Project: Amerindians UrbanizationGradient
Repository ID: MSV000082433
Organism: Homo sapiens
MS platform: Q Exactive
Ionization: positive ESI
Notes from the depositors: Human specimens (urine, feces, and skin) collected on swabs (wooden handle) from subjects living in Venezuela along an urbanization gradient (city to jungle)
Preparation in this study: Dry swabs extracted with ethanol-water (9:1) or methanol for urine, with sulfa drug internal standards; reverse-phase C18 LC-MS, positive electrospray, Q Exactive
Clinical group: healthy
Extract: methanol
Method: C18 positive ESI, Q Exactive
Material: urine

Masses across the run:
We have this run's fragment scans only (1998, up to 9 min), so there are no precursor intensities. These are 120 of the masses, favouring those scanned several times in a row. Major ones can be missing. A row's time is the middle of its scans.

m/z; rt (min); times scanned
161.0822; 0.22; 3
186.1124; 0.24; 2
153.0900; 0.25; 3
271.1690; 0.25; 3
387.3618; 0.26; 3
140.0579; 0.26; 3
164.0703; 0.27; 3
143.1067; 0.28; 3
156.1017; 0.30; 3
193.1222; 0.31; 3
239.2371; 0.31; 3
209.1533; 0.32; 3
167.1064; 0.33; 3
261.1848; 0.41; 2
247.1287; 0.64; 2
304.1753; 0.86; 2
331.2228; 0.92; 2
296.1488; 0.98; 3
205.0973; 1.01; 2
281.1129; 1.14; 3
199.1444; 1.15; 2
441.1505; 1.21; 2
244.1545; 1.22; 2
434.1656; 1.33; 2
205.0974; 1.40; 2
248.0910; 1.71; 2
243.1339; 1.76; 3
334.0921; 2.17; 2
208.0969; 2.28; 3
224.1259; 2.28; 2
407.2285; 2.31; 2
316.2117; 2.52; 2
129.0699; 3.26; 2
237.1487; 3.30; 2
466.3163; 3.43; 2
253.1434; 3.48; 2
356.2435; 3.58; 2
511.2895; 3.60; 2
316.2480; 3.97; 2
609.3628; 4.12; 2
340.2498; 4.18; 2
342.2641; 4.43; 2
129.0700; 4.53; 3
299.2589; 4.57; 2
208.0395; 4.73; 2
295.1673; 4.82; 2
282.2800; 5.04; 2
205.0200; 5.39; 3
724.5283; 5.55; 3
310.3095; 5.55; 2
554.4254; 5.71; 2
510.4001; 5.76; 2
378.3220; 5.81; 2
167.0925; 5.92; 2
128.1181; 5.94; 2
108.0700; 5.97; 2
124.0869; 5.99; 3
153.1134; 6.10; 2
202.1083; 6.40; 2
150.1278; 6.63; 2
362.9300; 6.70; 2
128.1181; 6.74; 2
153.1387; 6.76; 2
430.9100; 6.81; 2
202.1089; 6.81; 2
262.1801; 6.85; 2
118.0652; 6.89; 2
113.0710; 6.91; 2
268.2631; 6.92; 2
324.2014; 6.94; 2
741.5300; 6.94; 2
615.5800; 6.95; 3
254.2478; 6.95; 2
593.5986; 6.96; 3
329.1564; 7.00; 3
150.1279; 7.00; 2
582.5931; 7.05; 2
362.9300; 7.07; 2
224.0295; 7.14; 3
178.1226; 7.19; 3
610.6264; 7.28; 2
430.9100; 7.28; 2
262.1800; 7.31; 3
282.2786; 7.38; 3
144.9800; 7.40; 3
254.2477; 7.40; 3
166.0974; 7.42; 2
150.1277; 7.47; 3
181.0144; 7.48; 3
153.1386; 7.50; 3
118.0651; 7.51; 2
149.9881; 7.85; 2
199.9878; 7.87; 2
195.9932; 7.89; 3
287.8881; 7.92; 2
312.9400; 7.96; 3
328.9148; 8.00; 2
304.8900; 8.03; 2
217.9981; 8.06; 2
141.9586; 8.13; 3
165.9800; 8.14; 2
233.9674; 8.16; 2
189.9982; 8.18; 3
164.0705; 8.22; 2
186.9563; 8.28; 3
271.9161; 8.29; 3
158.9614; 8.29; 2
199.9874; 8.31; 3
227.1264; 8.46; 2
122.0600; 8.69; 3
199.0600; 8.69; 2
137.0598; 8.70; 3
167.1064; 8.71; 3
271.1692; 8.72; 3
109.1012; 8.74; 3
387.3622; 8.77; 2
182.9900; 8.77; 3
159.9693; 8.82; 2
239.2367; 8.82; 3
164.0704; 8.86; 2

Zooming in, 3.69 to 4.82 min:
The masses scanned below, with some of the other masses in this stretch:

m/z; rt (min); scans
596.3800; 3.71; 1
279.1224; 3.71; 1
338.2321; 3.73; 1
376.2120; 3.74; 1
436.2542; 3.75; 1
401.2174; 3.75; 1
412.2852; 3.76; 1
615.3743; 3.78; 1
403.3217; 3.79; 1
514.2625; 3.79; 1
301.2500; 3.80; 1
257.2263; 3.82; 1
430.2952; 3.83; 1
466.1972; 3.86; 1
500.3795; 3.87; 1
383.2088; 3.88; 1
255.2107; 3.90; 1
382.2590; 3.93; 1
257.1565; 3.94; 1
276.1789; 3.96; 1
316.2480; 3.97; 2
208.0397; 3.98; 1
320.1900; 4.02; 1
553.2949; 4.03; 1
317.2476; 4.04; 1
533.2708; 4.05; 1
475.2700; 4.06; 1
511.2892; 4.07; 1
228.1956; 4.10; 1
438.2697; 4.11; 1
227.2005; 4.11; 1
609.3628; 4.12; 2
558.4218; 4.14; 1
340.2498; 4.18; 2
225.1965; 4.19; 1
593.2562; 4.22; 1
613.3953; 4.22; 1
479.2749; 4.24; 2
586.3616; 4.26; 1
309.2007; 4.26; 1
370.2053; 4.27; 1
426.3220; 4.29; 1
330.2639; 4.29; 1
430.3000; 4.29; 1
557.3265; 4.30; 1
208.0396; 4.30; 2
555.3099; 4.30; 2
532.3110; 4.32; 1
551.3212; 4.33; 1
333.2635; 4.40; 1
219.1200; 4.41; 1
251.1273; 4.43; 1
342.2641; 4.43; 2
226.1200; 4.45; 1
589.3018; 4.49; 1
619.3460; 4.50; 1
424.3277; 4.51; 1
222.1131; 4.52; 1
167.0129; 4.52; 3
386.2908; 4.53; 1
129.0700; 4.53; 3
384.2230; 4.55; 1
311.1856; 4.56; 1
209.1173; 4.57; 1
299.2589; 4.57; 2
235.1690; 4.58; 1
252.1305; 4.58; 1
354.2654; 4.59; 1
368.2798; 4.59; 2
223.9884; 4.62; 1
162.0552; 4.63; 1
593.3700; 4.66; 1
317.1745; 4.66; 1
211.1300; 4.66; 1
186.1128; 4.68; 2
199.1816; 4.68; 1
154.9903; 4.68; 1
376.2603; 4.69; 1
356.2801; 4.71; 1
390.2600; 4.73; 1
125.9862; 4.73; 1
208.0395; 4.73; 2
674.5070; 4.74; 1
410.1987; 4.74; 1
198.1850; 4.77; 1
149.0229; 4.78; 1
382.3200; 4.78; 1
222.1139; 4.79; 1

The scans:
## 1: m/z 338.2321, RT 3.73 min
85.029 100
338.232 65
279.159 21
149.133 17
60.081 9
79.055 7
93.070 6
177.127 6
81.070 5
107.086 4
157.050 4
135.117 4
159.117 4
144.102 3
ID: [M+H]+ of CAR 12:3, C19H31NO4 (rule-based lipid annotation).
Annotated peaks:
60.081: C3H10N+
79.055: C6H7+
81.070: C6H9+
85.029: C4H5O2+
93.070: C7H9+
149.133: C11H17+ (loss of C8H15NO4)
177.127: C12H17O+ (loss of C7H15NO3)
279.159: C16H23O4+ (loss of C3H9N)
338.232: C19H32NO4+ precursor

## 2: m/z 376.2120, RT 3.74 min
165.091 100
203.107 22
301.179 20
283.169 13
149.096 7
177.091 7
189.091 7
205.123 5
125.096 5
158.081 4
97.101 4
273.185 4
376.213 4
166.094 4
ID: Ion formula C21H30NO5+; adduct and structure open. Estimated probability 0.96.
Annotated peaks:
97.101: C7H13+
125.096: C8H13O+
149.096: C10H13O+
158.081: C7H12NO3+
165.091: C10H13O2+
177.091: C11H13O2+ (loss of C10H17NO3)
189.091: C12H13O2+ (loss of C9H17NO3)
203.107: C13H15O2+ (loss of C8H15NO3)
205.123: C13H17O2+ (loss of C8H13NO3)
273.185: C18H25O2+ (loss of C3H5NO3)
283.169: C19H23O2+ (loss of C2H7NO3)
301.179: C19H25O3+ (loss of C2H5NO2)
376.213: C21H30NO5+ precursor

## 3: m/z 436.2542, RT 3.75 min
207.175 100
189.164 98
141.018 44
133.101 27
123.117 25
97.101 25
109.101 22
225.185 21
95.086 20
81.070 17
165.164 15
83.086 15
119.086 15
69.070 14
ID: Ion C20H38NO9+, likely [M+NH4]+ of C20H34O9; structure open. Estimated probability 0.95.
Annotated peaks:
69.070: C5H9+
81.070: C6H9+
83.086: C6H11+
95.086: C7H11+
97.101: C7H13+
109.101: C8H13+
119.086: C9H11+
123.117: C9H15+
133.101: C10H13+
141.018: C6H5O4+
165.164: C12H21+
189.164: C14H21+
207.175: C14H23O+
225.185: C14H25O2+

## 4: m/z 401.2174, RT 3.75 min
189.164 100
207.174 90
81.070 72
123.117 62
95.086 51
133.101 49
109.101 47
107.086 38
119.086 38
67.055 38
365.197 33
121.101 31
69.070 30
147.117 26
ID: Ion formula C20H33O8+; adduct and structure open. Estimated probability 0.93.
Annotated peaks:
67.055: C5H7+
69.070: C5H9+
81.070: C6H9+
95.086: C7H11+
107.086: C8H11+
109.101: C8H13+
119.086: C9H11+
121.101: C9H13+
123.117: C9H15+
133.101: C10H13+
147.117: C11H15+
189.164: C14H21+
207.174: C14H23O+ (loss of C6H10O7)
365.197: C20H29O6+ (loss of 2 H2O)

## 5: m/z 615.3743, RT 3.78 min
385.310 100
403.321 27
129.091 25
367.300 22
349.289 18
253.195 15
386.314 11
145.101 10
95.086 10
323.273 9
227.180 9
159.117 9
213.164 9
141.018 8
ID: Ion C32H55O11+, likely [M+H]+ of C32H54O11; structure open. Estimated probability 0.96.
Annotated peaks:
95.086: C7H11+
129.091: C7H13O2+
141.018: C6H5O4+
145.101: C11H13+
159.117: C12H15+
213.164: C16H21+
227.180: C17H23+
253.195: C19H25+
323.273: C24H35+
385.310: C26H41O2+
403.321: C26H43O3+

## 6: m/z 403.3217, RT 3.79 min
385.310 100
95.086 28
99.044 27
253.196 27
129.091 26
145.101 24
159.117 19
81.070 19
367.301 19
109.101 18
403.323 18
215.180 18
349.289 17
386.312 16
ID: Ion formula C26H43O3+; adduct and structure open. Estimated probability 1.00.
Annotated peaks:
81.070: C6H9+
95.086: C7H11+
99.044: C5H7O2+
109.101: C8H13+
129.091: C7H13O2+
145.101: C11H13+
159.117: C12H15+
215.180: C16H23+ (loss of C10H20O3)
349.289: C26H37+ (loss of 3 H2O)
367.301: C26H39O+ (loss of 2 H2O)
385.310: C26H41O2+ (loss of H2O)
403.323: C26H43O3+ precursor

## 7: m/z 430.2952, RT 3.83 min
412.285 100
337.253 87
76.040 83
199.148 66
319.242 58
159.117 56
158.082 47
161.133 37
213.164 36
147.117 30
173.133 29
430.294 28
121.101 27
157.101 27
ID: Neutral formula C26H43NO6 ([M+H-2H2O]+); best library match glycocholic acid, SMILES C(=O)(CCC(C)C1CCC2C3C(O)CC4CC(O)CCC4(C)C3CC(O)C12C)NCC(=O)O. Compound class: Lipids and lipid-like molecules / Steroids and steroid derivatives.
Annotated peaks:
76.040: C2H6NO2+
121.101: C9H13+
147.117: C11H15+
157.101: C12H13+
158.082: C7H12NO3+ from *C(C)CCC(=O)NCC(=O)O
159.117: C12H15+
161.133: C12H17+
173.133: C13H17+
199.148: C15H19+
213.164: C16H21+
319.242: C24H31+
337.253: C24H33O+ (loss of C2H7NO3)
412.285: C26H38NO3+ (loss of H2O)
430.294: C26H40NO4+ precursor

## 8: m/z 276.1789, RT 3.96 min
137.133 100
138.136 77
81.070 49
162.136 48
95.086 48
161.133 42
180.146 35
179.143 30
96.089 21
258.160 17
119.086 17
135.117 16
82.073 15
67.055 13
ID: Fragments with one fitting formula: 161.133 C12H17+, 137.133 C10H17+, 135.117 C10H15+, 119.086 C9H11+, 95.086 C7H11+, 81.070 C6H9+, 67.055 C5H7+. No confident formula. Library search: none.

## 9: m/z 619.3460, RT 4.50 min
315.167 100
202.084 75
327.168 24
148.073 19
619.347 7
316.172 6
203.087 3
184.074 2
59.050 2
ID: Likely Stercobilinogen, CCC1C(=O)NC(Cc2[nH]c(Cc3[nH]c(CC4NC(=O)C(C)C4CC)c(C)c3CCC(=O)O)c(CCC(=O)O)c2C)C1C (C33H48N4O6, [M+Na]+). Estimated probability 0.77.
Candidates for C33H48N4O6 [M+Na]+, with the chance of each:
Stercobilinogen, CCC1C(=O)NC(Cc2[nH]c(Cc3[nH]c(CC4NC(=O)C(C)C4CC)c(C)c3CCC(=O)O)c(CCC(=O)O)c2C)C1C 0.77
something else 0.23
Annotated peaks:
148.073: C7H11NNaO+
202.084: C10H13NNaO2+
619.347: C33H48N4NaO6+ precursor

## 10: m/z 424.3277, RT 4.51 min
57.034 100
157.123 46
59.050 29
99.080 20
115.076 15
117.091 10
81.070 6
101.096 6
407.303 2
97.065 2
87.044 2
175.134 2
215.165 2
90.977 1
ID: Tentatively C=CCOCC(C)OCC(C)OCC(C)OCC(C)OCC(C)OCC(C)O (C21H42O7, [M+NH4]+). Estimated probability 0.61. Likely class: Organooxygen compounds.
Candidates for C21H42O7 [M+NH4]+, with the chance of each:
C=CCOCC(C)OCC(C)OCC(C)OCC(C)OCC(C)OCC(C)O 0.61
C=CCOC(C)COC(C)COC(C)COC(C)COC(C)COC(C)CO (in silico) 0.03
something else 0.36
Annotated peaks:
57.034: C3H5O+
59.050: C3H7O+
81.070: C6H9+
99.080: C6H11O+
101.096: C6H13O+
115.076: C6H11O2+
117.091: C6H13O2+
157.123: C9H17O2+

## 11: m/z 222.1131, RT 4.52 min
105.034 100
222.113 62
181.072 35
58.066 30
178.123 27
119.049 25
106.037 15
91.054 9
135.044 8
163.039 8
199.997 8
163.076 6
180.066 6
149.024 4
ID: Ion formula C12H16NO3+; adduct and structure open. A better scan would help confirm this. Estimated probability 0.92.
Candidates for C12H16NO3 [M]+, with the chance of each:
C[N+](C)(C)CC(=O)c1ccc(C(=O)O)cc1 (in silico) 0.08
C[N+](C)(C)C(C(=O)O)C(=O)c1ccccc1 (in silico) 0.08
something else 0.84
Annotated peaks:
58.066: C3H8N+ (loss of C9H8O3)
91.054: C7H7+ (loss of C5H9NO3)
105.034: C7H5O+ (loss of C5H11NO2)
119.049: C8H7O+ (loss of C4H9NO2)
135.044: C8H7O2+ (loss of C4H9NO)
163.039: C9H7O3+ (loss of C3H9N)
163.076: C10H11O2+ (loss of C2H5NO)
178.123: C11H16NO+ (loss of CO2)
180.066: C9H10NO3+ (loss of C3H6)
222.113: C12H16NO3+ precursor

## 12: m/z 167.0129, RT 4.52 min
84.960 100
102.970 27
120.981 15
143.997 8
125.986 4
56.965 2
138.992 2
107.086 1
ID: Likely inorganic or metal-containing ion. Estimated probability 0.80.

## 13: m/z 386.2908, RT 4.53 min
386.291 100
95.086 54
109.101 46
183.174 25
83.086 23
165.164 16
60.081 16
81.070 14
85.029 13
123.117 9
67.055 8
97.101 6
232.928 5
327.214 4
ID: Ion C21H40NO5+, likely [M+H]+ of C21H39NO5; structure open. Estimated probability 0.83.
Annotated peaks:
60.081: C3H10N+
67.055: C5H7+
81.070: C6H9+
83.086: C6H11+
85.029: C4H5O2+
95.086: C7H11+
97.101: C7H13+
109.101: C8H13+
123.117: C9H15+
165.164: C12H21+
183.174: C12H23O+
386.291: C21H40NO5+ precursor

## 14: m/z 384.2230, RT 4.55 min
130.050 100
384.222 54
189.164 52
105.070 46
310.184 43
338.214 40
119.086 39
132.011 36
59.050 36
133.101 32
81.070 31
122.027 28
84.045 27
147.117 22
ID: Ion C20H34NO4S+, likely [M+H]+ of C20H33NO4S; structure open. Estimated probability 0.88.
Annotated peaks:
59.050: C3H7O+
81.070: C6H9+
84.045: C4H6NO+
105.070: C8H9+
119.086: C9H11+
122.027: C3H8NO2S+
130.050: C5H8NO3+
132.011: C4H6NO2S+
133.101: C10H13+
147.117: C11H15+
189.164: C14H21+ (loss of C6H13NO4S)
310.184: C17H28NO2S+ (loss of C3H6O2)
338.214: C19H32NO2S+ (loss of CH2O2)
384.222: C20H34NO4S+ precursor

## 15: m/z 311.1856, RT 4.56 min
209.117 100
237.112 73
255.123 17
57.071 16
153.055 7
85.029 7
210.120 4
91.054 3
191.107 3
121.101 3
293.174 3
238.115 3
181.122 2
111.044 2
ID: Ion C17H27O5+, likely [M+H]+ of C17H26O5; structure open. Estimated probability 0.82.
Annotated peaks:
57.071: C4H9+
85.029: C4H5O2+
153.055: C8H9O3+ (loss of C9H18O2)
209.117: C12H17O3+ (loss of C5H10O2)
237.112: C13H17O4+ (loss of C4H10O)
255.123: C13H19O5+ (loss of C4H8)

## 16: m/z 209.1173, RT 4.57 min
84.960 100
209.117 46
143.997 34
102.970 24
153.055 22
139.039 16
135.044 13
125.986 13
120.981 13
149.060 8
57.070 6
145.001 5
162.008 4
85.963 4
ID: Ion formula C12H17O3+; adduct and structure open. A better scan would help confirm this. Some main peaks are unassigned, so the spectrum may be mixed.

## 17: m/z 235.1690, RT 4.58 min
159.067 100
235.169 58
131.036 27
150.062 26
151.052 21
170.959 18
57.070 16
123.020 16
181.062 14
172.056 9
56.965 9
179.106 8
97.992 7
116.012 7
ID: Ion formula probably C15H23O2+. Some main peaks are unassigned, so the spectrum may be mixed.

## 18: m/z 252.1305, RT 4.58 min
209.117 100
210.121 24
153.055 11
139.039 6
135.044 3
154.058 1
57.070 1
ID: Ion formula probably C14H19O4+. The selected precursor is its M+1 isotope peak. Estimated probability 0.69.

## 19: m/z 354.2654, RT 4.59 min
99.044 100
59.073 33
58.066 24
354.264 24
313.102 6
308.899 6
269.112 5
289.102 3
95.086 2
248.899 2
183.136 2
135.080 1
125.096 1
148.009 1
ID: Ion formula probably C20H36NO4+. Estimated probability 0.79.
Annotated peaks:
58.066: C3H8N+
99.044: C5H7O2+
354.264: C20H36NO4+ precursor

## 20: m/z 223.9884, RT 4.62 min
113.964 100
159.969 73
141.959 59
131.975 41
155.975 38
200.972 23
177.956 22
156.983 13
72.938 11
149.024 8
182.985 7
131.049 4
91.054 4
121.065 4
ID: Likely inorganic or metal-containing ion. Estimated probability 0.80.

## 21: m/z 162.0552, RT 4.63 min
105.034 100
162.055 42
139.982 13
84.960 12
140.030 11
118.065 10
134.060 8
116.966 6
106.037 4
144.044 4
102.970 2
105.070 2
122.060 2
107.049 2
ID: Ion formula probably C9H8NO2+. This ion alone may not settle the call. Estimated probability 0.87.
Annotated peaks:
105.034: C7H5O+ (loss of C2H3NO)
118.065: C8H8N+ (loss of CO2)
134.060: C8H8NO+ (loss of CO)
144.044: C9H6NO+ (loss of H2O)
162.055: C9H8NO2+ precursor

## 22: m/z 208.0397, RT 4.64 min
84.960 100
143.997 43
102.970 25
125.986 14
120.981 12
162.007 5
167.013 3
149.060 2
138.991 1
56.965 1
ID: Reads as calcium adduct ion (CaC7H10N3O2+). Estimated probability 0.80.

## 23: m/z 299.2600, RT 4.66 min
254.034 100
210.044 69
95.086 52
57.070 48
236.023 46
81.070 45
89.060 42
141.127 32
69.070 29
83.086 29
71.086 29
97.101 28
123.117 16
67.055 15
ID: Ion C18H35O3+, likely [M+H]+ of C18H34O3; structure open. Estimated probability 0.74.
Candidates for C18H34O3 [M+H]+, with the chance of each:
FA 18:1+1O, CCCCCCCCC1OC1CCCCCCCC(=O)O 0.10
10-Oxooctadecanoic acid, CCCCCCCCC(=O)CCCCCCCCC(=O)O 0.04
something else 0.86
Annotated peaks:
57.070: C4H9+
67.055: C5H7+
69.070: C5H9+
71.086: C5H11+
81.070: C6H9+
83.086: C6H11+
95.086: C7H11+
97.101: C7H13+
123.117: C9H15+ (loss of C9H20O3)
141.127: C9H17O+ (loss of C9H18O2)

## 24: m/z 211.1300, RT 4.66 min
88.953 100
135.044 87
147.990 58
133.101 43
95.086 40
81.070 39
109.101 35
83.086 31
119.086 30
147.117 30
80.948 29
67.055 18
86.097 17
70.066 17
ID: Fragments with one fitting formula: 86.097 C5H12N+, 83.086 C6H11+. Often a marker: 86.097 (leucine or isoleucine immonium); isomers are possible. No confident formula. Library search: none.

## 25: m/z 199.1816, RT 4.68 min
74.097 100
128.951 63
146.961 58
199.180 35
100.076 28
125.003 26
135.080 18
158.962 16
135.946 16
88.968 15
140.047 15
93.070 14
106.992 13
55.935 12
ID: Ion formula probably C11H23N2O+. This spectrum alone may not be enough to confirm it. Some main peaks are unassigned, so the spectrum may be mixed.

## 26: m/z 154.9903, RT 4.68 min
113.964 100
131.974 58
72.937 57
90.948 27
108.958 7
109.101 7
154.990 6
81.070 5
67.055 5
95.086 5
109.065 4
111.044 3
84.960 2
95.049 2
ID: Likely inorganic or metal-containing ion. Estimated probability 0.80.

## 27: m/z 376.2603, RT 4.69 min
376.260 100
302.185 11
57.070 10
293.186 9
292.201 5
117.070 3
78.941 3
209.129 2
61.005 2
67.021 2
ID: Likely CC(C)(C)C(=O)Nc1cc(NC(=O)C(C)(C)C)cc(NC(=O)C(C)(C)C)c1 (C21H33N3O3, [M+H]+). Estimated probability 0.73.
Candidates for C21H33N3O3 [M+H]+, with the chance of each:
CC(C)(C)C(=O)Nc1cc(NC(=O)C(C)(C)C)cc(NC(=O)C(C)(C)C)c1 0.73
something else 0.27
Annotated peaks:
57.070: C4H9+ from *C(C)(C)C
117.070: C9H9+
209.129: C11H17N2O2+ (loss of C10H17NO)
292.201: C16H26N3O2+ from *Nc1cc(NC(=O)C(C)(C)C)cc(NC(=O)C(C)(C)C)c1
293.186: C16H25N2O3+ (loss of C5H9N)
302.185: C17H24N3O2+ (loss of C4H10O)
376.260: C21H34N3O3+ precursor

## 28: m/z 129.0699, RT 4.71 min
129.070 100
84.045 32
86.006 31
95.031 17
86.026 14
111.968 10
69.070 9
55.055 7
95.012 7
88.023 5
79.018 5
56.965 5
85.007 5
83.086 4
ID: Ion formula probably C10H9+.

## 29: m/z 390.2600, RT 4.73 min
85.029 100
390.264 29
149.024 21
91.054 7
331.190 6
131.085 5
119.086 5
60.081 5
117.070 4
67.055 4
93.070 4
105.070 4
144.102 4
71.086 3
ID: A weak lead: CAR 14:2, C21H37NO4, [M+Na]+. This ion alone may not settle the call. Estimated probability 0.80.
Annotated peaks:
60.081: C3H10N+
85.029: C4H5O2+
91.054: C7H7+
117.070: C9H9+
119.086: C9H11+
131.085: C10H11+
149.024: C8H5O3+
390.264: C21H37NNaO4+ precursor

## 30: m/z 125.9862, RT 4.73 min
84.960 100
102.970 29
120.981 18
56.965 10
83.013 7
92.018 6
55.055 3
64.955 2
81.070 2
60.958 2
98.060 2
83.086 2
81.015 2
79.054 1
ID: Reads as calcium adduct ion (CaC3H4NO2+). Estimated probability 0.65.

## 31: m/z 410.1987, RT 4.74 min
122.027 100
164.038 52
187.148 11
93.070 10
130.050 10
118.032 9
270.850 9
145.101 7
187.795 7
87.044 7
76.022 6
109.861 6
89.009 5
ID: Ion C21H32NO5S+, likely [M+H]+ of C21H31NO5S; structure open. Estimated probability 0.74.
Candidates for C21H31NO5S [M+H]+, with the chance of each:
CCCCCC=CC=CC=CC=CC(CC(=O)O)SCC(NC(C)=O)C(=O)O (in silico) 0.20
something else 0.80
Annotated peaks:
76.022: C2H6NS+
87.044: C4H7O2+
93.070: C7H9+
118.032: C4H8NOS+
122.027: C3H8NO2S+
130.050: C5H8NO3+
145.101: C11H13+
164.038: C5H10NO3S+
187.148: C14H19+

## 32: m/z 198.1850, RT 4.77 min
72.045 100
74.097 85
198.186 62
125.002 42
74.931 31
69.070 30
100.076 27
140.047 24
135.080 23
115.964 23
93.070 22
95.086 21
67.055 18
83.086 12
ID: Ion C12H24NO+, likely [M+H]+ of C12H23NO; structure open. Estimated probability 0.76.
Annotated peaks:
67.055: C5H7+ (loss of C7H17NO)
69.070: C5H9+ (loss of C7H15NO)
72.045: C3H6NO+ (loss of C9H18)
74.097: C4H12N+ (loss of C8H12O)
83.086: C6H11+ (loss of C6H13NO)
93.070: C7H9+
95.086: C7H11+ (loss of C5H13NO)
100.076: C5H10NO+ (loss of C7H14)
198.186: C12H24NO+ precursor

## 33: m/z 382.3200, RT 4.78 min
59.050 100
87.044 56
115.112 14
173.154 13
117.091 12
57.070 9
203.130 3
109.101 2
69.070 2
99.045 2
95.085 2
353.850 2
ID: Fragments with one fitting formula: 173.154 C10H21O2+, 117.091 C6H13O2+, 115.112 C7H15O+, 87.044 C4H7O2+, 59.050 C3H7O+, 57.070 C4H9+. No confident formula. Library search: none.

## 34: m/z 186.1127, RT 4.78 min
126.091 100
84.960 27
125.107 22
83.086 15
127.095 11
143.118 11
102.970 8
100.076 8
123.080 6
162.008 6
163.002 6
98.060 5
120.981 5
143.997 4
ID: Ion formula probably C9H16NO3+. This spectrum alone may not be enough to confirm it. Estimated probability 0.83.
Annotated peaks:
83.086: C6H11+ (loss of C3H5NO3)
98.060: C5H8NO+ (loss of C4H8O2)
100.076: C5H10NO+ (loss of C4H6O2)
123.080: C8H11O+ (loss of CH5NO2)
126.091: C7H12NO+ (loss of C2H4O2)

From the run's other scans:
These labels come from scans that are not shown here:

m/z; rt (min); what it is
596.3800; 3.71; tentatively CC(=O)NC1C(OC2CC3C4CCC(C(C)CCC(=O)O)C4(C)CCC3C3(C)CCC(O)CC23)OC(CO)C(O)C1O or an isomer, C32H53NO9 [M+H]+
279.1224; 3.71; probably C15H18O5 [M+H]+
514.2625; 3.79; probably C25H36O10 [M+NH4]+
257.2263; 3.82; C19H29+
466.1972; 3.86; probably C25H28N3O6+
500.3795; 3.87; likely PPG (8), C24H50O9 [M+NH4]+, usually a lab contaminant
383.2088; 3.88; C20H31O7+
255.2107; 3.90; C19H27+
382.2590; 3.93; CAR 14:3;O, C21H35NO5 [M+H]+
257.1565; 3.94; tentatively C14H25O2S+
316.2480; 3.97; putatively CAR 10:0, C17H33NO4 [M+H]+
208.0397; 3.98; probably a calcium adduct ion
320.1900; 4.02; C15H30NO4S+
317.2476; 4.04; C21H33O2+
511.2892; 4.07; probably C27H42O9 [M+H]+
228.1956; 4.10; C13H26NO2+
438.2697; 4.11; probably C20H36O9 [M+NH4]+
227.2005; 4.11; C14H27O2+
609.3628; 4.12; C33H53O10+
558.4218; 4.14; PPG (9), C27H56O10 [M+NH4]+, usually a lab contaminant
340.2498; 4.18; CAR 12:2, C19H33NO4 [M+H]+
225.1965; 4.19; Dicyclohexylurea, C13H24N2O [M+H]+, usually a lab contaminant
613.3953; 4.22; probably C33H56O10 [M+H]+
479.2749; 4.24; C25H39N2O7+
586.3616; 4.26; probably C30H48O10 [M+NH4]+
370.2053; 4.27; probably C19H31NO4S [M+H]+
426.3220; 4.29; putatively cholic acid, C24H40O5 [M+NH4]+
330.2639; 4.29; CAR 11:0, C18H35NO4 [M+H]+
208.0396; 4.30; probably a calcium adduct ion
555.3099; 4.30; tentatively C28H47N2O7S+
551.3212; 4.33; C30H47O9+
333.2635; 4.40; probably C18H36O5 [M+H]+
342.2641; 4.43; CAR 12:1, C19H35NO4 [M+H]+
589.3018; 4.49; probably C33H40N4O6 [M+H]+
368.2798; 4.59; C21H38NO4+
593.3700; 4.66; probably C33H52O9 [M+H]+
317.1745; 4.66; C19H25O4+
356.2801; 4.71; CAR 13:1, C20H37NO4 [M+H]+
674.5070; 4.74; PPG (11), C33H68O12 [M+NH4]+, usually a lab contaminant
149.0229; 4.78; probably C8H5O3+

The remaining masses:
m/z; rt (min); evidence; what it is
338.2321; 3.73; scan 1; CAR 12:3, C19H31NO4 [M+H]+
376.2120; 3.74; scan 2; C21H30NO5+
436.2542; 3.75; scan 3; probably C20H34O9 [M+NH4]+
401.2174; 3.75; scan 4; C20H33O8+
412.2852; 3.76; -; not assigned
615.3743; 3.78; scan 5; probably C32H54O11 [M+H]+
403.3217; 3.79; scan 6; C26H43O3+
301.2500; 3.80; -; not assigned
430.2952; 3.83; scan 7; putatively glycocholic acid, C26H43NO6 [M+H-2H2O]+
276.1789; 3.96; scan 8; not assigned
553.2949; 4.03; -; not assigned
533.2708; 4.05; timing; probably [M+Na]+ of the molecule that gives 511.2892 (C27H42O9)
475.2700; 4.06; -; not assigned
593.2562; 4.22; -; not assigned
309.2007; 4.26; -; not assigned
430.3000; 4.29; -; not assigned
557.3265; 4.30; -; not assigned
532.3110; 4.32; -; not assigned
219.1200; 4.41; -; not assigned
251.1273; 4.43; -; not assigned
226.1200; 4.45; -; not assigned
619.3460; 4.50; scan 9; likely Stercobilinogen, C33H48N4O6 [M+Na]+
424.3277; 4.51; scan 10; tentatively C=CCOCC(C)OCC(C)OCC(C)OCC(C)OCC(C)OCC(C)O, C21H42O7 [M+NH4]+, usually a lab contaminant
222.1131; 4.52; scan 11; probably C12H16NO3+
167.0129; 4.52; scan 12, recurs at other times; probably an inorganic or metal-containing ion (perhaps background, or a peak's tail)
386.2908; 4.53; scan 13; probably C21H39NO5 [M+H]+
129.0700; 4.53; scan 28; tentatively C10H9+
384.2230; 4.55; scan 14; probably C20H33NO4S [M+H]+
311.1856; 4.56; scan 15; probably C17H26O5 [M+H]+
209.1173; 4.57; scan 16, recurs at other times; probably C12H17O3+ (the spectrum may be mixed) (perhaps background, or a peak's tail)
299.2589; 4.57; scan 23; probably C18H34O3 [M+H]+
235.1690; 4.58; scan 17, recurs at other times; tentatively C15H23O2+ (the spectrum may be mixed) (perhaps background, or a peak's tail)
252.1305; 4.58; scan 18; perhaps an isotope peak of C14H19O4+
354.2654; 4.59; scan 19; tentatively C20H36NO4+
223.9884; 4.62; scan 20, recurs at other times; probably an inorganic or metal-containing ion (perhaps background, or a peak's tail)
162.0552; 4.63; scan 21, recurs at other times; tentatively C9H8NO2+ (perhaps background, or a peak's tail)
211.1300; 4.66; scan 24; not assigned
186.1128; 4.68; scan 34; tentatively C9H16NO3+
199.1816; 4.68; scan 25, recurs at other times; tentatively C11H23N2O+ (the spectrum may be mixed) (perhaps background, or a peak's tail)
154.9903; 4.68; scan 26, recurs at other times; probably an inorganic or metal-containing ion (perhaps background, or a peak's tail)
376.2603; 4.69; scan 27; likely CC(C)(C)C(=O)Nc1cc(NC(=O)C(C)(C)C)cc(NC(=O)C(C)(C)C)c1, C21H33N3O3 [M+H]+, usually a lab contaminant
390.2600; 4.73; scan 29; tentatively CAR 14:2, C21H37NO4 [M+Na]+
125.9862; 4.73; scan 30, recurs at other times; probably a calcium adduct ion (perhaps background, or a peak's tail)
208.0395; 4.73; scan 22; probably a calcium adduct ion
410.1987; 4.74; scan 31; probably C21H31NO5S [M+H]+
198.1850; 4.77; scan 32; probably C12H23NO [M+H]+
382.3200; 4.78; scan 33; not assigned
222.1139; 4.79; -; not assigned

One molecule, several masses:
- At 4.07 min, 2 masses probably come from one molecule, C27H42O9: 511.2892 [M+H]+ and 533.2708 [M+Na]+.